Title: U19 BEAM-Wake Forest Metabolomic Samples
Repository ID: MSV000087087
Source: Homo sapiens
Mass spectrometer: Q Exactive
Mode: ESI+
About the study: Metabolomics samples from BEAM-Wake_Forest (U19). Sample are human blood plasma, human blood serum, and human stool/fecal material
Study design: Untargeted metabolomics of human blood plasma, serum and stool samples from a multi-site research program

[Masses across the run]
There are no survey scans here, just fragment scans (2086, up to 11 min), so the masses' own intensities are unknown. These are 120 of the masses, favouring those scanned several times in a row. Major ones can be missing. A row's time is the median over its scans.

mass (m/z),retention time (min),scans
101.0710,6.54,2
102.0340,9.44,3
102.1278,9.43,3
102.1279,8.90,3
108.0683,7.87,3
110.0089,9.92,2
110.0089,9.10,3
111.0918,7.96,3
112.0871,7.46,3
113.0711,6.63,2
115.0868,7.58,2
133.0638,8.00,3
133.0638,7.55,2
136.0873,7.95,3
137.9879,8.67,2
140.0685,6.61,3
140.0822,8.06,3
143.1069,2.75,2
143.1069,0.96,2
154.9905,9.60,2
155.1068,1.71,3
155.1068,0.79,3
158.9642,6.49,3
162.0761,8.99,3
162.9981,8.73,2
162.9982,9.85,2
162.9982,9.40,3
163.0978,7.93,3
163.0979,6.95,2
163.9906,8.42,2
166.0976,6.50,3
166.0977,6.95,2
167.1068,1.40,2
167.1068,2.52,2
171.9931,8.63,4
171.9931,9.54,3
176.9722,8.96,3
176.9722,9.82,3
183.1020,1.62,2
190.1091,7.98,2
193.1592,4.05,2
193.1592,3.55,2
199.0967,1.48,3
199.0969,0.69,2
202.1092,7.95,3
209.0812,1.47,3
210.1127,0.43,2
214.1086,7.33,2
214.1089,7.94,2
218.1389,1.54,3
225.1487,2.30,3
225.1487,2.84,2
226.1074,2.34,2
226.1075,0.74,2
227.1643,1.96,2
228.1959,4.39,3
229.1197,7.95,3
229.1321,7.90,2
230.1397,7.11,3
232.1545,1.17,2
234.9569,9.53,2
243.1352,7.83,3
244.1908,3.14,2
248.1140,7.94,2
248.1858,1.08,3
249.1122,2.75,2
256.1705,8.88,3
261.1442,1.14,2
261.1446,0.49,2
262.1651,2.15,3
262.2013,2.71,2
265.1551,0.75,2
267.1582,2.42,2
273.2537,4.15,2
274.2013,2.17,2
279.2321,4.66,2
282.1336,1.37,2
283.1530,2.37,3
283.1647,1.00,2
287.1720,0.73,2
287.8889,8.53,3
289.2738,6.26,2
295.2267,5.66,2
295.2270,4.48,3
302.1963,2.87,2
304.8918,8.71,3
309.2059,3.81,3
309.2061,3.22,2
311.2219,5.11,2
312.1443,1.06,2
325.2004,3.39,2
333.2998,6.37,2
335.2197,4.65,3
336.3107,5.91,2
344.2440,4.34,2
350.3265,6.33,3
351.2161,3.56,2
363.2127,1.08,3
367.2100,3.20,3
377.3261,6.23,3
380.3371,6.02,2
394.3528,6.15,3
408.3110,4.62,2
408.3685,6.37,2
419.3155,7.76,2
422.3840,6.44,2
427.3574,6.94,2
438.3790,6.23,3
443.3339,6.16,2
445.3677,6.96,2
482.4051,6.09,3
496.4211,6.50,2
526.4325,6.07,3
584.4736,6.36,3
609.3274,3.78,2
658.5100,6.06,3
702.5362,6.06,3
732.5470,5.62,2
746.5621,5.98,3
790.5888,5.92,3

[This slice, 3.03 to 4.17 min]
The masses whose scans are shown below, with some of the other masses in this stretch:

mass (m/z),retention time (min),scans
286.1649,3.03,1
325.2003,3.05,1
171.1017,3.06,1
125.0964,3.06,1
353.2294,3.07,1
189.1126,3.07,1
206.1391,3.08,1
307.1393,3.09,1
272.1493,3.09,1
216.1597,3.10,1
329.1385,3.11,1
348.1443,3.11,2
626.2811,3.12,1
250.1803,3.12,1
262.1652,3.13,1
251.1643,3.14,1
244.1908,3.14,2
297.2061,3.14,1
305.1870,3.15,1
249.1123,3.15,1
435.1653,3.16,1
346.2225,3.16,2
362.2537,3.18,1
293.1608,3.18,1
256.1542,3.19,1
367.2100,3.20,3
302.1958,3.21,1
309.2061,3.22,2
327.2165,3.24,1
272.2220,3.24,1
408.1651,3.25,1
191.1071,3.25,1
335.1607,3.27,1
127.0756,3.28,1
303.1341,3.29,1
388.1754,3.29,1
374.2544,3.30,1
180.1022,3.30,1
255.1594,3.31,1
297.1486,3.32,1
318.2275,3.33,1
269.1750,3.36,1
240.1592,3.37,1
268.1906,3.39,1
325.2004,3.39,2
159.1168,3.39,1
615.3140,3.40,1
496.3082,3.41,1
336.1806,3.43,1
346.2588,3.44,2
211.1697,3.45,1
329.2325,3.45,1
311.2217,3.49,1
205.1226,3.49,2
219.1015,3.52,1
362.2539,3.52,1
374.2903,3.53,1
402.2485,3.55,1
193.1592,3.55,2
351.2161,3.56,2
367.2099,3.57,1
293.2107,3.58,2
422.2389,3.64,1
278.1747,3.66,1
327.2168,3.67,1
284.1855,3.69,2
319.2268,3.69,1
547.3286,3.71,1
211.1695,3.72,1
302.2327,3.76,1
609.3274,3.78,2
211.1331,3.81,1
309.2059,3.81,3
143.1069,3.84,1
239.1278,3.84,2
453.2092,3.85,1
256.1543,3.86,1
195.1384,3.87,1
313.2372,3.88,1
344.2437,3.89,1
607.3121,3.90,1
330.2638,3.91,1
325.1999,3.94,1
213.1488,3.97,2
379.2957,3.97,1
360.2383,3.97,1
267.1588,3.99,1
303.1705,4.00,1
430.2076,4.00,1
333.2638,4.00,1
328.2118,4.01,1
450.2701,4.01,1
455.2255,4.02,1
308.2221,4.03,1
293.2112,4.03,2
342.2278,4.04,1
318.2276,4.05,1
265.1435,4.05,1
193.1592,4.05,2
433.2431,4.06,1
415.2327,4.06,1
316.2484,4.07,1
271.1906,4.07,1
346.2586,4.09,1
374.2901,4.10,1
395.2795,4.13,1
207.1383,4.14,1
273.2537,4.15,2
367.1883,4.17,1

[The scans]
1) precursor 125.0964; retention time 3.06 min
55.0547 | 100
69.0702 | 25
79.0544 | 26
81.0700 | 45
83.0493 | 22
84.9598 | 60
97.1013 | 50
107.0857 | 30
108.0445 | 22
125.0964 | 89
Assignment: The ion is C8H13O+.
Fragment ions:
  m/z 125.0964 precursor
  m/z 107.0857 C8H11+
  m/z 97.1013 C7H13+
  m/z 83.0493 C5H7O+
  m/z 81.0700 C6H9+
  m/z 79.0544 C6H7+
  m/z 69.0702 C5H9+
  m/z 55.0547 C4H7+

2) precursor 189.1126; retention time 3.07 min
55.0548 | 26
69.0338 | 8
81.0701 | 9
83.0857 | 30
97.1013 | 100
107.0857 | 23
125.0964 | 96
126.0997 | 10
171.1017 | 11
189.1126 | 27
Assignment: [M+H]+, C9H16O4, O=C(O)CCCCCCCC(=O)O, Azelaic acid [level 2].
Fragment ions:
  m/z 189.1126 precursor
  m/z 171.1017 C9H15O3+
  m/z 125.0964 C8H13O+
  m/z 107.0857 C8H11+
  m/z 97.1013 C7H13+
  m/z 83.0857 C6H11+
  m/z 81.0701 C6H9+
  m/z 69.0338 C4H5O+
  m/z 55.0548 C4H7+

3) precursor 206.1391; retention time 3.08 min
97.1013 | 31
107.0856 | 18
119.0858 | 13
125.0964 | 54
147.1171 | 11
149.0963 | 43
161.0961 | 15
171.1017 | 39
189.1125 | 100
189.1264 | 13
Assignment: Elutes with scan 2, and the two masses fit one molecule, C9H16O4, as [M+H]+ there and [M+NH4]+ here. So this ion is probably C9H20NO4+.
Candidates for C9H16O4 [M+NH4]+, with the chance of each:
  Azelaic acid, O=C(O)CCCCCCCC(=O)O: 24%
  not listed: 76%
Fragment ions:
  m/z 189.1125 C9H17O4+
  m/z 171.1017 C9H15O3+
  m/z 125.0964 C8H13O+
  m/z 107.0856 C8H11+
  m/z 97.1013 C7H13+

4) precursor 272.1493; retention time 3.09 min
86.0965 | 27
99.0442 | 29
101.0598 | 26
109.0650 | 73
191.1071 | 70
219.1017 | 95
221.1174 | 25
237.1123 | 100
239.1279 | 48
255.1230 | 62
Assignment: The ion is C13H22NO5+.
Fragment ions:
  m/z 255.1230 C13H19O5+
  m/z 237.1123 C13H17O4+
  m/z 219.1017 C13H15O3+
  m/z 191.1071 C12H15O2+
  m/z 109.0650 C7H9O+
  m/z 101.0598 C5H9O2+
  m/z 99.0442 C5H7O2+

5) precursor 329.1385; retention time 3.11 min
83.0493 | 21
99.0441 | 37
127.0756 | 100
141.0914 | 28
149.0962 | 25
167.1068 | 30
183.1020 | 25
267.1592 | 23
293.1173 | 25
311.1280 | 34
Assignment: The ion is C19H21O5+.
Fragment ions:
  m/z 311.1280 C19H19O4+
  m/z 293.1173 C19H17O3+
  m/z 183.1020 C10H15O3+
  m/z 167.1068 C10H15O2+
  m/z 149.0962 C10H13O+
  m/z 141.0914 C8H13O2+
  m/z 127.0756 C7H11O2+
  m/z 99.0441 C5H7O2+
  m/z 83.0493 C5H7O+

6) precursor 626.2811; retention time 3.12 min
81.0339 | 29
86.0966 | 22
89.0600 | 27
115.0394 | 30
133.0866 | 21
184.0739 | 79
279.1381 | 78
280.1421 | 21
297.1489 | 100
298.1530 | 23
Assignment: Fragments with one fitting formula: 133.0866 C6H13O3+, 115.0394 C5H7O3+, 89.0600 C4H9O2+, 86.0966 C5H12N+, 81.0339 C5H5O+.

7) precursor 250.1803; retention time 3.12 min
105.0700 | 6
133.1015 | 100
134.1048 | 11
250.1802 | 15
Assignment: The ion is C15H24NO2+.
Fragment ions:
  m/z 250.1802 precursor
  m/z 133.1015 C10H13+
  m/z 105.0700 C8H9+

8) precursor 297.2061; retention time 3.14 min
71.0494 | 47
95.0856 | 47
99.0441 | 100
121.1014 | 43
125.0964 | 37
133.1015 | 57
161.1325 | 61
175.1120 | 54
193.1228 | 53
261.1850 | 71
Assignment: The ion is C17H29O4+.
Fragment ions:
  m/z 261.1850 C17H25O2+
  m/z 193.1228 C12H17O2+
  m/z 161.1325 C12H17+
  m/z 133.1015 C10H13+
  m/z 125.0964 C8H13O+
  m/z 121.1014 C9H13+
  m/z 99.0441 C5H7O2+
  m/z 95.0856 C7H11+
  m/z 71.0494 C4H7O+

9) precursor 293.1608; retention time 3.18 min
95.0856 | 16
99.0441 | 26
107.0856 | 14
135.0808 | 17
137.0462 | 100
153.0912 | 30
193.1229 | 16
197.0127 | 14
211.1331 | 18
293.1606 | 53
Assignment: Level 4: C14H20N4O3 | [M+H]+.
Fragment ions:
  m/z 293.1606 precursor
  m/z 211.1331 C12H19O3+
  m/z 193.1229 C12H17O2+
  m/z 153.0912 C9H13O2+
  m/z 137.0462 C5H5N4O+
  m/z 135.0808 C9H11O+
  m/z 107.0856 C8H11+
  m/z 99.0441 C5H7O2+
  m/z 95.0856 C7H11+

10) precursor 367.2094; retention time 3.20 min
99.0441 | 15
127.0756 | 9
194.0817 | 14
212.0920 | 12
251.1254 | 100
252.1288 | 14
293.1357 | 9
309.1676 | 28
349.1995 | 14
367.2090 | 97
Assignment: Ion C18H32NaO6+, likely [M+Na]+ of C18H32O6; structure open. Another ion of the same compound would help confirm this.
Fragment ions:
  m/z 367.2090 precursor
  m/z 349.1995 C18H30NaO5+
  m/z 309.1676 C15H26NaO5+
  m/z 293.1357 C14H22NaO5+
  m/z 251.1254 C12H20NaO4+
  m/z 127.0756 C7H11O2+
  m/z 99.0441 C5H7O2+

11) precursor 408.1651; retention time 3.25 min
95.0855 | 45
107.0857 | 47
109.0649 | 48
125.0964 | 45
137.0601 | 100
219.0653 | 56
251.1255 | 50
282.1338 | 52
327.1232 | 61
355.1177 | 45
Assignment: The ion is C20H26NO8+.
Fragment ions:
  m/z 355.1177 C20H19O6+
  m/z 327.1232 C19H19O5+
  m/z 282.1338 C14H20NO5+
  m/z 219.0653 C12H11O4+
  m/z 137.0601 C8H9O2+
  m/z 125.0964 C8H13O+
  m/z 109.0649 C7H9O+
  m/z 107.0857 C8H11+
  m/z 95.0855 C7H11+

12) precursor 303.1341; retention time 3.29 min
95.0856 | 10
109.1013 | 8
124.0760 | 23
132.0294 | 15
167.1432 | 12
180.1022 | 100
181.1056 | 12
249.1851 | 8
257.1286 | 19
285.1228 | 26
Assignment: The ion is C16H19N2O4+.
Fragment ions:
  m/z 285.1228 C16H17N2O3+
  m/z 257.1286 C15H17N2O2+
  m/z 180.1022 C10H14NO2+
  m/z 132.0294 C4H6NO4+
  m/z 124.0760 C7H10NO+
  m/z 109.1013 C8H13+
  m/z 95.0856 C7H11+

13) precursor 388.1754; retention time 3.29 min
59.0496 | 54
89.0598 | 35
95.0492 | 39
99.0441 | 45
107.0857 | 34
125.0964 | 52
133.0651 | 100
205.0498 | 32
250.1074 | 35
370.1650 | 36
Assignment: Best ion formula, uncertain: C21H26NO6+.
Fragment ions:
  m/z 370.1650 C21H24NO5+
  m/z 250.1074 C13H16NO4+
  m/z 205.0498 C11H9O4+
  m/z 133.0651 C9H9O+
  m/z 125.0964 C8H13O+
  m/z 107.0857 C8H11+
  m/z 99.0441 C5H7O2+
  m/z 95.0492 C6H7O+
  m/z 59.0496 C3H7O+

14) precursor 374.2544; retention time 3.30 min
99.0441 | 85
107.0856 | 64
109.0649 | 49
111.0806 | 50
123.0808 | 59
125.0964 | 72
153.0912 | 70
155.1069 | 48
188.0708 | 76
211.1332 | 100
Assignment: The ion is C19H36NO6+.
Fragment ions:
  m/z 211.1332 C12H19O3+
  m/z 188.0708 C11H10NO2+
  m/z 155.1069 C9H15O2+
  m/z 153.0912 C9H13O2+
  m/z 125.0964 C8H13O+
  m/z 123.0808 C8H11O+
  m/z 111.0806 C7H11O+
  m/z 109.0649 C7H9O+
  m/z 107.0856 C8H11+
  m/z 99.0441 C5H7O2+

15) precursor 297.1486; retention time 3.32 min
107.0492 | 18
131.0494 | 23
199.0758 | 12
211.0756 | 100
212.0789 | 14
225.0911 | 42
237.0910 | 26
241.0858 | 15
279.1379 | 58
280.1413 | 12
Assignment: The ion is C19H21O3+.
Fragment ions:
  m/z 279.1379 C19H19O2+
  m/z 241.0858 C15H13O3+
  m/z 237.0910 C16H13O2+
  m/z 225.0911 C15H13O2+
  m/z 211.0756 C14H11O2+
  m/z 199.0758 C13H11O2+
  m/z 131.0494 C9H7O+
  m/z 107.0492 C7H7O+

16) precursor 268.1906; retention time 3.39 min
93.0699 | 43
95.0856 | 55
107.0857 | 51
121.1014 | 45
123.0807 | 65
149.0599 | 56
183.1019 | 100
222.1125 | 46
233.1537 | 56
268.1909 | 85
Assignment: Ion C15H26NO3+, likely [M+NH4]+ of C15H22O3; structure open.
Fragment ions:
  m/z 268.1909 precursor
  m/z 233.1537 C15H21O2+
  m/z 183.1019 C10H15O3+
  m/z 123.0807 C8H11O+
  m/z 121.1014 C9H13+
  m/z 107.0857 C8H11+
  m/z 95.0856 C7H11+
  m/z 93.0699 C7H9+

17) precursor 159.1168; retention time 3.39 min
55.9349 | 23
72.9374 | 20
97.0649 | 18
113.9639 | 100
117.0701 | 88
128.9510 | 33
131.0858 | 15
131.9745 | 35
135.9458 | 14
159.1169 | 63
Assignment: The ion is C12H15+. A better scan would help confirm this. Some main peaks are unassigned, so the spectrum may be mixed.

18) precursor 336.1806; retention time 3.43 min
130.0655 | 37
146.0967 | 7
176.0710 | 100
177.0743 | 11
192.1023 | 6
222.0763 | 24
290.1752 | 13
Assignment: Ion C18H26NO5+, likely [M+H]+ of C18H25NO5; structure open. Likely class: Carboxylic acids and derivatives.
Candidates for C18H25NO5 [M+H]+, with the chance of each:
  CCCCCC(=O)CC(NC(Cc1ccccc1)C(=O)O)C(=O)O (in silico): 17%
  not listed: 83%
Fragment ions:
  m/z 290.1752 C17H24NO3+
  m/z 222.0763 C11H12NO4+
  m/z 192.1023 C11H14NO2+
  m/z 176.0710 C10H10NO2+
  m/z 146.0967 C10H12N+
  m/z 130.0655 C9H8N+

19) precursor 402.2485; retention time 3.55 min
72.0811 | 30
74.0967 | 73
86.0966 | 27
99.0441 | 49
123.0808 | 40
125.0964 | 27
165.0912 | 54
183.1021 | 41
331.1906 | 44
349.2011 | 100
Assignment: The ion is C20H36NO7+.
Fragment ions:
  m/z 349.2011 C20H29O5+
  m/z 331.1906 C20H27O4+
  m/z 183.1021 C10H15O3+
  m/z 165.0912 C10H13O2+
  m/z 125.0964 C8H13O+
  m/z 123.0808 C8H11O+
  m/z 99.0441 C5H7O2+

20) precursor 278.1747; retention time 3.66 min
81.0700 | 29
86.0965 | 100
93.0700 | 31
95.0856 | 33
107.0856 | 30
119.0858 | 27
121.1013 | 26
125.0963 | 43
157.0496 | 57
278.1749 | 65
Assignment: Best ion formula, uncertain: C16H24NO3+.
Fragment ions:
  m/z 278.1749 precursor
  m/z 125.0963 C8H13O+
  m/z 121.1013 C9H13+
  m/z 119.0858 C9H11+
  m/z 107.0856 C8H11+
  m/z 95.0856 C7H11+
  m/z 93.0700 C7H9+
  m/z 86.0965 C5H12N+
  m/z 81.0700 C6H9+

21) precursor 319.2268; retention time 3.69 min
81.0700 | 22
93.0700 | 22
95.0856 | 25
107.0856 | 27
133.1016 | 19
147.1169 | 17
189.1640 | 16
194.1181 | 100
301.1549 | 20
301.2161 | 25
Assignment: The ion is C20H31O3+.
Fragment ions:
  m/z 301.2161 C20H29O2+
  m/z 189.1640 C14H21+
  m/z 147.1169 C11H15+
  m/z 133.1016 C10H13+
  m/z 107.0856 C8H11+
  m/z 95.0856 C7H11+
  m/z 93.0700 C7H9+
  m/z 81.0700 C6H9+

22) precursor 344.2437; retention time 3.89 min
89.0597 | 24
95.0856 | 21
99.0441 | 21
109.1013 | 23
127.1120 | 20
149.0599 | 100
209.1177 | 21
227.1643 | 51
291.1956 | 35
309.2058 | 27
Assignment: Ion C18H34NO5+, likely [M+NH4]+ of C18H30O5; structure open.
Fragment ions:
  m/z 309.2058 C18H29O4+
  m/z 291.1956 C18H27O3+
  m/z 227.1643 C13H23O3+
  m/z 149.0599 C9H9O2+
  m/z 127.1120 C8H15O+
  m/z 109.1013 C8H13+
  m/z 99.0441 C5H7O2+
  m/z 95.0856 C7H11+

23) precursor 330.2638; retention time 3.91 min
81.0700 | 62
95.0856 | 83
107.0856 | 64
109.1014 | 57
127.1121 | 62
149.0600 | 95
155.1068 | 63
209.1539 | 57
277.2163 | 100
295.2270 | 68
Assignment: Ion C18H36NO4+, likely [M+NH4]+ of C18H32O4; structure open.
Fragment ions:
  m/z 295.2270 C18H31O3+
  m/z 277.2163 C18H29O2+
  m/z 155.1068 C9H15O2+
  m/z 149.0600 C9H9O2+
  m/z 127.1121 C8H15O+
  m/z 109.1014 C8H13+
  m/z 107.0856 C8H11+
  m/z 95.0856 C7H11+
  m/z 81.0700 C6H9+

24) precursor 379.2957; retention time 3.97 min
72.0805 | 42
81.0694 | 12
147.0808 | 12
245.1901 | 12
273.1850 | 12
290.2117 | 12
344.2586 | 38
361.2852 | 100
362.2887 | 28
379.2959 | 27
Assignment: Ion C22H39N2O3+, likely [M+H]+ of C22H38N2O3; structure open.
Fragment ions:
  m/z 379.2959 precursor
  m/z 361.2852 C22H37N2O2+
  m/z 344.2586 C22H34NO2+
  m/z 290.2117 C18H28NO2+
  m/z 245.1901 C17H25O+
  m/z 147.0808 C10H11O+
  m/z 81.0694 C6H9+
  m/z 72.0805 C4H10N+

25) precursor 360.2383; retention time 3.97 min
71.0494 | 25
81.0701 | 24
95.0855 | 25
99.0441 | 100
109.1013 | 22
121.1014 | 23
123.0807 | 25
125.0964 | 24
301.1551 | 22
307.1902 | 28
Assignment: Ion C18H34NO6+, likely [M+NH4]+ of C18H30O6; structure open.
Fragment ions:
  m/z 307.1902 C18H27O4+
  m/z 125.0964 C8H13O+
  m/z 123.0807 C8H11O+
  m/z 121.1014 C9H13+
  m/z 109.1013 C8H13+
  m/z 99.0441 C5H7O2+
  m/z 95.0855 C7H11+
  m/z 81.0701 C6H9+
  m/z 71.0494 C4H7O+

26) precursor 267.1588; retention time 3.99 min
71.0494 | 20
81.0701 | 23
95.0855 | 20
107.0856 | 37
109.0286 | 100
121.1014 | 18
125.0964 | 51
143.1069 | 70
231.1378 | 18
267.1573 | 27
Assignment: The ion is C15H23O4+.
Fragment ions:
  m/z 267.1573 precursor
  m/z 231.1378 C15H19O2+
  m/z 143.1069 C8H15O2+
  m/z 125.0964 C8H13O+
  m/z 121.1014 C9H13+
  m/z 109.0286 C6H5O2+
  m/z 107.0856 C8H11+
  m/z 95.0855 C7H11+
  m/z 81.0701 C6H9+
  m/z 71.0494 C4H7O+

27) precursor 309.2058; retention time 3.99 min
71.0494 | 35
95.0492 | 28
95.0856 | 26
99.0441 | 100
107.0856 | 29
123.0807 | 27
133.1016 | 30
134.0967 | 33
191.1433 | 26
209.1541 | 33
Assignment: Comes out with scan 22, and the two masses fit one molecule, C18H30O5, as [M+NH4]+ there and [M+H-H2O]+ here. The ion is then C18H29O4+.
Fragment ions:
  m/z 209.1541 C13H21O2+
  m/z 191.1433 C13H19O+
  m/z 133.1016 C10H13+
  m/z 123.0807 C8H11O+
  m/z 107.0856 C8H11+
  m/z 99.0441 C5H7O2+
  m/z 95.0856 C7H11+
  m/z 95.0492 C6H7O+
  m/z 71.0494 C4H7O+

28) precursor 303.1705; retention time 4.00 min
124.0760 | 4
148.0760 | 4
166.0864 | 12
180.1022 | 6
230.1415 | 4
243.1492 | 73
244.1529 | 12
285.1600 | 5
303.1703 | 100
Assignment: Tentatively CCC1=C(C)C(=O)NC1=Cc1[nH]c(C)c(CCC(=O)O)c1C or a related isomer (C17H22N2O3, [M+H]+). Likely class: Tetrapyrroles and derivatives.
Candidates for C17H22N2O3 [M+H]+, with the chance of each:
  CCC1=C(C)C(=O)NC1=Cc1[nH]c(C)c(CCC(=O)O)c1C: 29%
  CCC1=C(CC)C(=Cc2[nH]cc(CCC(=O)O)c2C)NC1=O: 5%
  CCC1=C(C)C(=O)NC1=Cc1cc(C)c(CCCC(=O)O)[nH]1: 4%
  not listed: 62%
Fragment ions:
  m/z 303.1703 precursor
  m/z 285.1600 C17H21N2O2+
  m/z 243.1492 C15H19N2O+
  m/z 180.1022 C10H14NO2+
  m/z 166.0864 C9H12NO2+
  m/z 148.0760 C9H10NO+
  m/z 124.0760 C7H10NO+

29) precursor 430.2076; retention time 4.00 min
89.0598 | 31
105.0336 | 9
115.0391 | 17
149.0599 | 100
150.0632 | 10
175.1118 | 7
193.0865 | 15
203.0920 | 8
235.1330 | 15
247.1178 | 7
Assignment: Ion C20H32NO9+, likely [M+NH4]+ of C20H28O9; structure open.
Candidates for C20H28O9 [M+NH4]+, with the chance of each:
  O=C(CCCC(=O)OCCOCCOC(=O)c1ccccc1)OCCOCCO (in silico): 12%
  not listed: 88%
Fragment ions:
  m/z 247.1178 C11H19O6+
  m/z 235.1330 C14H19O3+
  m/z 203.0920 C9H15O5+
  m/z 193.0865 C11H13O3+
  m/z 175.1118 C12H15O+
  m/z 149.0599 C9H9O2+
  m/z 115.0391 C5H7O3+
  m/z 105.0336 C7H5O+
  m/z 89.0598 C4H9O2+

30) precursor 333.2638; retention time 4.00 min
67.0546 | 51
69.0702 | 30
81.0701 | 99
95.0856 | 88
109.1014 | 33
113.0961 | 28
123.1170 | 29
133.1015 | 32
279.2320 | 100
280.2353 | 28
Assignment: Ion C18H37O5+, likely [M+H]+ of C18H36O5; structure open.
Candidates for C18H36O5 [M+H]+, with the chance of each:
  CCCCCC(O)C(O)CC(O)CCCCCCCCC(=O)O (in silico): 5%
  9,10,13-trihydroxystearic acid, CCCCCC(O)CCC(O)C(O)CCCCCCCC(=O)O: 4%
  9,12,13-trihydroxyoctadecanoic acid, CCCCCC(O)C(O)CCC(O)CCCCCCCC(=O)O (in silico): 3%
  not listed: 88%
Fragment ions:
  m/z 279.2320 C18H31O2+
  m/z 133.1015 C10H13+
  m/z 123.1170 C9H15+
  m/z 113.0961 C7H13O+
  m/z 109.1014 C8H13+
  m/z 95.0856 C7H11+
  m/z 81.0701 C6H9+
  m/z 69.0702 C5H9+
  m/z 67.0546 C5H7+

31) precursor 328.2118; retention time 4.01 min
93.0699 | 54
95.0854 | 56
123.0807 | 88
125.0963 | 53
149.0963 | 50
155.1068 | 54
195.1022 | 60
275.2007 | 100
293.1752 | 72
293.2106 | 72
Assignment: Best ion formula, uncertain: C17H30NO5+. Another ion of the same compound would help confirm this.
Fragment ions:
  m/z 293.1752 C17H25O4+
  m/z 195.1022 C11H15O3+
  m/z 155.1068 C9H15O2+
  m/z 149.0963 C10H13O+
  m/z 125.0963 C8H13O+
  m/z 123.0807 C8H11O+
  m/z 95.0854 C7H11+
  m/z 93.0699 C7H9+

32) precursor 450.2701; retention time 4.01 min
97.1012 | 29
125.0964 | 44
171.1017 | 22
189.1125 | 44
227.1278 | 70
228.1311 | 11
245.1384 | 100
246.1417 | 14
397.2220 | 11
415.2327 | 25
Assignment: Best ion formula, uncertain: C21H40NO9+.
Fragment ions:
  m/z 415.2327 C21H35O8+
  m/z 397.2220 C21H33O7+
  m/z 245.1384 C12H21O5+
  m/z 227.1278 C12H19O4+
  m/z 189.1125 C9H17O4+
  m/z 171.1017 C9H15O3+
  m/z 125.0964 C8H13O+
  m/z 97.1012 C7H13+

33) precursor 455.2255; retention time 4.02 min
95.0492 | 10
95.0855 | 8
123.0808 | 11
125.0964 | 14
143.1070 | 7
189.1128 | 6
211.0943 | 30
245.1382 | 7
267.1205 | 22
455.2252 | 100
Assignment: Best ion formula, uncertain: C21H36NaO9+.
Fragment ions:
  m/z 455.2252 precursor
  m/z 267.1205 C12H20NaO5+
  m/z 245.1382 C12H21O5+
  m/z 211.0943 C9H16NaO4+
  m/z 189.1128 C9H17O4+
  m/z 143.1070 C8H15O2+
  m/z 125.0964 C8H13O+
  m/z 123.0808 C8H11O+
  m/z 95.0855 C7H11+
  m/z 95.0492 C6H7O+

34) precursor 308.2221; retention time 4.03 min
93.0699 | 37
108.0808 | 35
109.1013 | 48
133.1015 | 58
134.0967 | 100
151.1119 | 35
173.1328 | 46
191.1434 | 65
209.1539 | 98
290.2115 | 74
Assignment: The ion is C18H30NO3+.
Fragment ions:
  m/z 290.2115 C18H28NO2+
  m/z 209.1539 C13H21O2+
  m/z 191.1434 C13H19O+
  m/z 173.1328 C13H17+
  m/z 151.1119 C10H15O+
  m/z 134.0967 C9H12N+
  m/z 133.1015 C10H13+
  m/z 109.1013 C8H13+
  m/z 108.0808 C7H10N+
  m/z 93.0699 C7H9+

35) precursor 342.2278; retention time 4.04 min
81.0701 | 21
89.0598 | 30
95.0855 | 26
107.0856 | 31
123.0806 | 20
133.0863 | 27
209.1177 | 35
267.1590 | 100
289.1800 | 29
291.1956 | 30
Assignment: The ion is C18H32NO5+.
Fragment ions:
  m/z 289.1800 C18H25O3+
  m/z 267.1590 C15H23O4+
  m/z 209.1177 C12H17O3+
  m/z 123.0806 C8H11O+
  m/z 107.0856 C8H11+
  m/z 95.0855 C7H11+
  m/z 81.0701 C6H9+

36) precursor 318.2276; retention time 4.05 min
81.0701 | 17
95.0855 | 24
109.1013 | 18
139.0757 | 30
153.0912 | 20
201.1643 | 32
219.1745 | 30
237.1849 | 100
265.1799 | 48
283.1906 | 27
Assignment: The ion is C16H32NO5+.
Fragment ions:
  m/z 283.1906 C16H27O4+
  m/z 265.1799 C16H25O3+
  m/z 237.1849 C15H25O2+
  m/z 219.1745 C15H23O+
  m/z 201.1643 C15H21+
  m/z 153.0912 C9H13O2+
  m/z 139.0757 C8H11O2+
  m/z 109.1013 C8H13+
  m/z 95.0855 C7H11+
  m/z 81.0701 C6H9+

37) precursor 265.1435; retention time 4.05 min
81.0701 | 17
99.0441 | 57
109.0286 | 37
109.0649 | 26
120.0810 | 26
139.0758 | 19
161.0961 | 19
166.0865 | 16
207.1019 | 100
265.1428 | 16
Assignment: Formula only (level 4): ion C15H21O4+; adduct uncertain.
Fragment ions:
  m/z 265.1428 precursor
  m/z 207.1019 C12H15O3+
  m/z 161.0961 C11H13O+
  m/z 139.0758 C8H11O2+
  m/z 109.0649 C7H9O+
  m/z 109.0286 C6H5O2+
  m/z 99.0441 C5H7O2+
  m/z 81.0701 C6H9+

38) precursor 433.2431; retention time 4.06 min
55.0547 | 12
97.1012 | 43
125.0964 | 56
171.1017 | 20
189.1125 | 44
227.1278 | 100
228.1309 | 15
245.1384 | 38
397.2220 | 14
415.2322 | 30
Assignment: Best ion formula, uncertain: C21H37O9+.
Fragment ions:
  m/z 415.2322 C21H35O8+
  m/z 397.2220 C21H33O7+
  m/z 245.1384 C12H21O5+
  m/z 227.1278 C12H19O4+
  m/z 189.1125 C9H17O4+
  m/z 171.1017 C9H15O3+
  m/z 125.0964 C8H13O+
  m/z 97.1012 C7H13+
  m/z 55.0547 C4H7+

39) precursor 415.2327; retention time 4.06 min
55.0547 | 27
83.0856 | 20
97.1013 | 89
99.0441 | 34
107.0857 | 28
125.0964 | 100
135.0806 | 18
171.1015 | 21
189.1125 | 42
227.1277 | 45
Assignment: The ion is C21H35O8+.
Fragment ions:
  m/z 227.1277 C12H19O4+
  m/z 189.1125 C9H17O4+
  m/z 171.1015 C9H15O3+
  m/z 135.0806 C9H11O+
  m/z 125.0964 C8H13O+
  m/z 107.0857 C8H11+
  m/z 99.0441 C5H7O2+
  m/z 97.1013 C7H13+
  m/z 83.0856 C6H11+
  m/z 55.0547 C4H7+

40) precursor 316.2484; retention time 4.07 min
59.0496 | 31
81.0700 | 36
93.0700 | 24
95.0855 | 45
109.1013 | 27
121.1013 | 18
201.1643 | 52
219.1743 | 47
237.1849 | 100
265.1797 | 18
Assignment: Ion C17H34NO4+, likely [M+NH4]+ of C17H30O4; structure open.
Fragment ions:
  m/z 237.1849 C15H25O2+
  m/z 219.1743 C15H23O+
  m/z 201.1643 C15H21+
  m/z 121.1013 C9H13+
  m/z 109.1013 C8H13+
  m/z 95.0855 C7H11+
  m/z 93.0700 C7H9+
  m/z 81.0700 C6H9+
  m/z 59.0496 C3H7O+

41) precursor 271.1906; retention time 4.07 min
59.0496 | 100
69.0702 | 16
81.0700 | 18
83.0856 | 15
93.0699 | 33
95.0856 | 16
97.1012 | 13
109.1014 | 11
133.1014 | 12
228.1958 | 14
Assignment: Ion C15H27O4+, likely [M+H]+ of C15H26O4; structure open.
Fragment ions:
  m/z 133.1014 C10H13+
  m/z 109.1014 C8H13+
  m/z 97.1012 C7H13+
  m/z 95.0856 C7H11+
  m/z 93.0699 C7H9+
  m/z 83.0856 C6H11+
  m/z 81.0700 C6H9+
  m/z 69.0702 C5H9+
  m/z 59.0496 C3H7O+

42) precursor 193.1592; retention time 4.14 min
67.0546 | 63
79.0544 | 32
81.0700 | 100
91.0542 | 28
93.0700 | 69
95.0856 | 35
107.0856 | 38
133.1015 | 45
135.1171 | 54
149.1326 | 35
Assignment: The ion is C13H21O+. May be an in-source fragment.
Fragment ions:
  m/z 149.1326 C11H17+
  m/z 135.1171 C10H15+
  m/z 133.1015 C10H13+
  m/z 107.0856 C8H11+
  m/z 95.0856 C7H11+
  m/z 93.0700 C7H9+
  m/z 91.0542 C7H7+
  m/z 81.0700 C6H9+
  m/z 79.0544 C6H7+
  m/z 67.0546 C5H7+

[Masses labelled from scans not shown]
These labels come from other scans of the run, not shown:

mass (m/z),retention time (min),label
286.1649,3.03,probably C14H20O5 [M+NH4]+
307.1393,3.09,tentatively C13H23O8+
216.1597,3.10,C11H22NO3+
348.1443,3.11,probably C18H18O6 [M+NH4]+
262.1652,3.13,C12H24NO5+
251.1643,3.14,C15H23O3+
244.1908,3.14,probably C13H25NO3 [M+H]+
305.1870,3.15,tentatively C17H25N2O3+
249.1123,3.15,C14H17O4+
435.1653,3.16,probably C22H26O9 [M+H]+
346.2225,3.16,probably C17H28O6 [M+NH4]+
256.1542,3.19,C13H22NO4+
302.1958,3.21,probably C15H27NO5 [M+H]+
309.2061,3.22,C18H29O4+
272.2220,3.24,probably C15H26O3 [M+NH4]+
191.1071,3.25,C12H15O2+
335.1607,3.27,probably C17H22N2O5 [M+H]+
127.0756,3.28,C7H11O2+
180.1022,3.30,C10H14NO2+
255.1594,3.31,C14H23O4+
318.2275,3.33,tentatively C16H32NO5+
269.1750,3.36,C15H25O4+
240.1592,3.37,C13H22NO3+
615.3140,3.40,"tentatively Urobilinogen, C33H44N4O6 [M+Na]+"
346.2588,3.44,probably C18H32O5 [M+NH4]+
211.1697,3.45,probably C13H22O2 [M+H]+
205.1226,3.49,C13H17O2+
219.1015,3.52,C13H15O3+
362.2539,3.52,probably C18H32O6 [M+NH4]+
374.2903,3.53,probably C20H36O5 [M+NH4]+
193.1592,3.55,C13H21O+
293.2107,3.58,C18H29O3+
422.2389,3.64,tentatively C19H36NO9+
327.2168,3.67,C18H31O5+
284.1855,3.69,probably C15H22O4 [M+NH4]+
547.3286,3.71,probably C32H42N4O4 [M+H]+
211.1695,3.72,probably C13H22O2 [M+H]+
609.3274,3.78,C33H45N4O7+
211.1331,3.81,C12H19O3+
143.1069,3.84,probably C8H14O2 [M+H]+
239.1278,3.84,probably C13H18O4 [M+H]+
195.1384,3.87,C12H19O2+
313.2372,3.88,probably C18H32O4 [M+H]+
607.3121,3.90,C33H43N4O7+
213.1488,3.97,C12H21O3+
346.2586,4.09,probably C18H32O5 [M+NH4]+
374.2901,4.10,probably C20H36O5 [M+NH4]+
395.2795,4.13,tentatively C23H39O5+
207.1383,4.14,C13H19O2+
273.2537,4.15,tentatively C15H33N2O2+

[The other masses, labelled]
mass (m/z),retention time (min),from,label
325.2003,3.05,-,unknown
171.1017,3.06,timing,probably [M+H-H2O]+ of the molecule that gives 189.1126 (putatively Azelaic acid)
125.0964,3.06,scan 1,C8H13O+
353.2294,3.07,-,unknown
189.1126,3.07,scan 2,"putatively Azelaic acid, C9H16O4 [M+H]+"
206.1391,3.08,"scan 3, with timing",probably [M+NH4]+ of the molecule that gives 189.1126 (putatively Azelaic acid)
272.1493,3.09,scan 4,C13H22NO5+
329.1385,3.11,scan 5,C19H21O5+
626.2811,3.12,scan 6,unknown
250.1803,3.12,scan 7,C15H24NO2+
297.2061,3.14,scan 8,C17H29O4+
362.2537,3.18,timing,probably [M+NH4]+ of the molecule that gives 367.2100 (C18H32O6)
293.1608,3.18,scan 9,probably C14H20N4O3 [M+H]+
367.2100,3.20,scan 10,probably C18H32O6 [M+Na]+
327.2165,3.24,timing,probably [M+H-H2O]+ of the molecule that gives 367.2100 (C18H32O6)
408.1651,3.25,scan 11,C20H26NO8+
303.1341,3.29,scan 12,C16H19N2O4+
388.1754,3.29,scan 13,tentatively C21H26NO6+
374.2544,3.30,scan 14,C19H36NO6+
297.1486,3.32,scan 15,C19H21O3+
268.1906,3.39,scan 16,probably C15H22O3 [M+NH4]+
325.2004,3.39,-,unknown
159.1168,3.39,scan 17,probably C12H15+ (the spectrum may be mixed)
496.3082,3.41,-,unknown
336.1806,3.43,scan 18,probably C18H25NO5 [M+H]+
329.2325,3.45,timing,probably [M+H]+ of the molecule that gives 346.2588 (C18H32O5)
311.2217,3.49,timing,probably [M+H-H2O]+ of the molecule that gives 346.2588 (C18H32O5)
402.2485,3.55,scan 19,C20H36NO7+
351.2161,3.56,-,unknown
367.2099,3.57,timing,probably [M+Na]+ of the molecule that gives 362.2539 (C18H32O6)
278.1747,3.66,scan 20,tentatively C16H24NO3+
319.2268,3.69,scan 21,C20H31O3+
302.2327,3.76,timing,probably [2M+NH4]+ of the molecule that gives 143.1069 (C8H14O2)
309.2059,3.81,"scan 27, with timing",probably [M+H-H2O]+ of the molecule that gives 344.2437 (C18H30O5)
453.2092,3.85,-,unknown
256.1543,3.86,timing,probably [M+NH4]+ of the molecule that gives 239.1278 (C13H18O4)
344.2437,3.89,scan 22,probably C18H30O5 [M+NH4]+
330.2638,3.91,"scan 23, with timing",probably [M+NH4]+ of the molecule that gives 313.2372 (C18H32O4)
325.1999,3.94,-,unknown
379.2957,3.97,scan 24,probably C22H38N2O3 [M+H]+
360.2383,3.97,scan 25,probably C18H30O6 [M+NH4]+
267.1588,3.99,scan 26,C15H23O4+
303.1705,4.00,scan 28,"tentatively CCC1=C(C)C(=O)NC1=Cc1[nH]c(C)c(CCC(=O)O)c1C or an isomer, C17H22N2O3 [M+H]+"
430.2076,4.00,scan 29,probably C20H28O9 [M+NH4]+
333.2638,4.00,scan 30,probably C18H36O5 [M+H]+
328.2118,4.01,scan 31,tentatively C17H30NO5+
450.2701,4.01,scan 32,tentatively C21H40NO9+
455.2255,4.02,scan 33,tentatively C21H36NaO9+
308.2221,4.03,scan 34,C18H30NO3+
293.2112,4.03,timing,probably [M+H-2H2O]+ of the molecule that gives 346.2586 (C18H32O5)
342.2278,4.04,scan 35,C18H32NO5+
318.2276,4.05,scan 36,C16H32NO5+
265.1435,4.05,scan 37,C15H21O4+
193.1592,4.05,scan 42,C13H21O+
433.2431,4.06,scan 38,tentatively C21H37O9+
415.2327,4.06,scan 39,C21H35O8+
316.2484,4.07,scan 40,probably C17H30O4 [M+NH4]+
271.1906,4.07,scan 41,probably C15H26O4 [M+H]+
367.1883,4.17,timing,probably [M+K]+ of the molecule that gives 346.2586 (C18H32O5)

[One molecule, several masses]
- At 3.07 min, 3 masses probably come from one molecule, putatively Azelaic acid (C9H16O4): 189.1126 [M+H]+, 206.1391 [M+NH4]+ and 171.1017 [M+H-H2O]+.
- At 3.20 min, 3 masses probably come from one molecule, C18H32O6: 367.2100 [M+Na]+, 362.2537 [M+NH4]+ and 327.2165 [M+H-H2O]+.
- At 3.44 min, 3 masses probably come from one molecule, C18H32O5: 346.2588 [M+NH4]+, 329.2325 [M+H]+ and 311.2217 [M+H-H2O]+.
- At 3.52 min, 2 masses probably come from one molecule, C18H32O6: 362.2539 [M+NH4]+ and 367.2099 [M+Na]+.
- At 3.84 min, 2 masses probably come from one molecule, C8H14O2: 143.1069 [M+H]+ and 302.2327 [2M+NH4]+.
- At 3.84 min, 2 masses probably come from one molecule, C13H18O4: 239.1278 [M+H]+ and 256.1543 [M+NH4]+.
- At 3.88 min, 2 masses probably come from one molecule, C18H32O4: 313.2372 [M+H]+ and 330.2638 [M+NH4]+.
- At 3.89 min, 2 masses probably come from one molecule, C18H30O5: 344.2437 [M+NH4]+ and 309.2059 [M+H-H2O]+.
- At 4.09 min, 3 masses probably come from one molecule, C18H32O5: 346.2586 [M+NH4]+, 367.1883 [M+K]+ and 293.2112 [M+H-2H2O]+.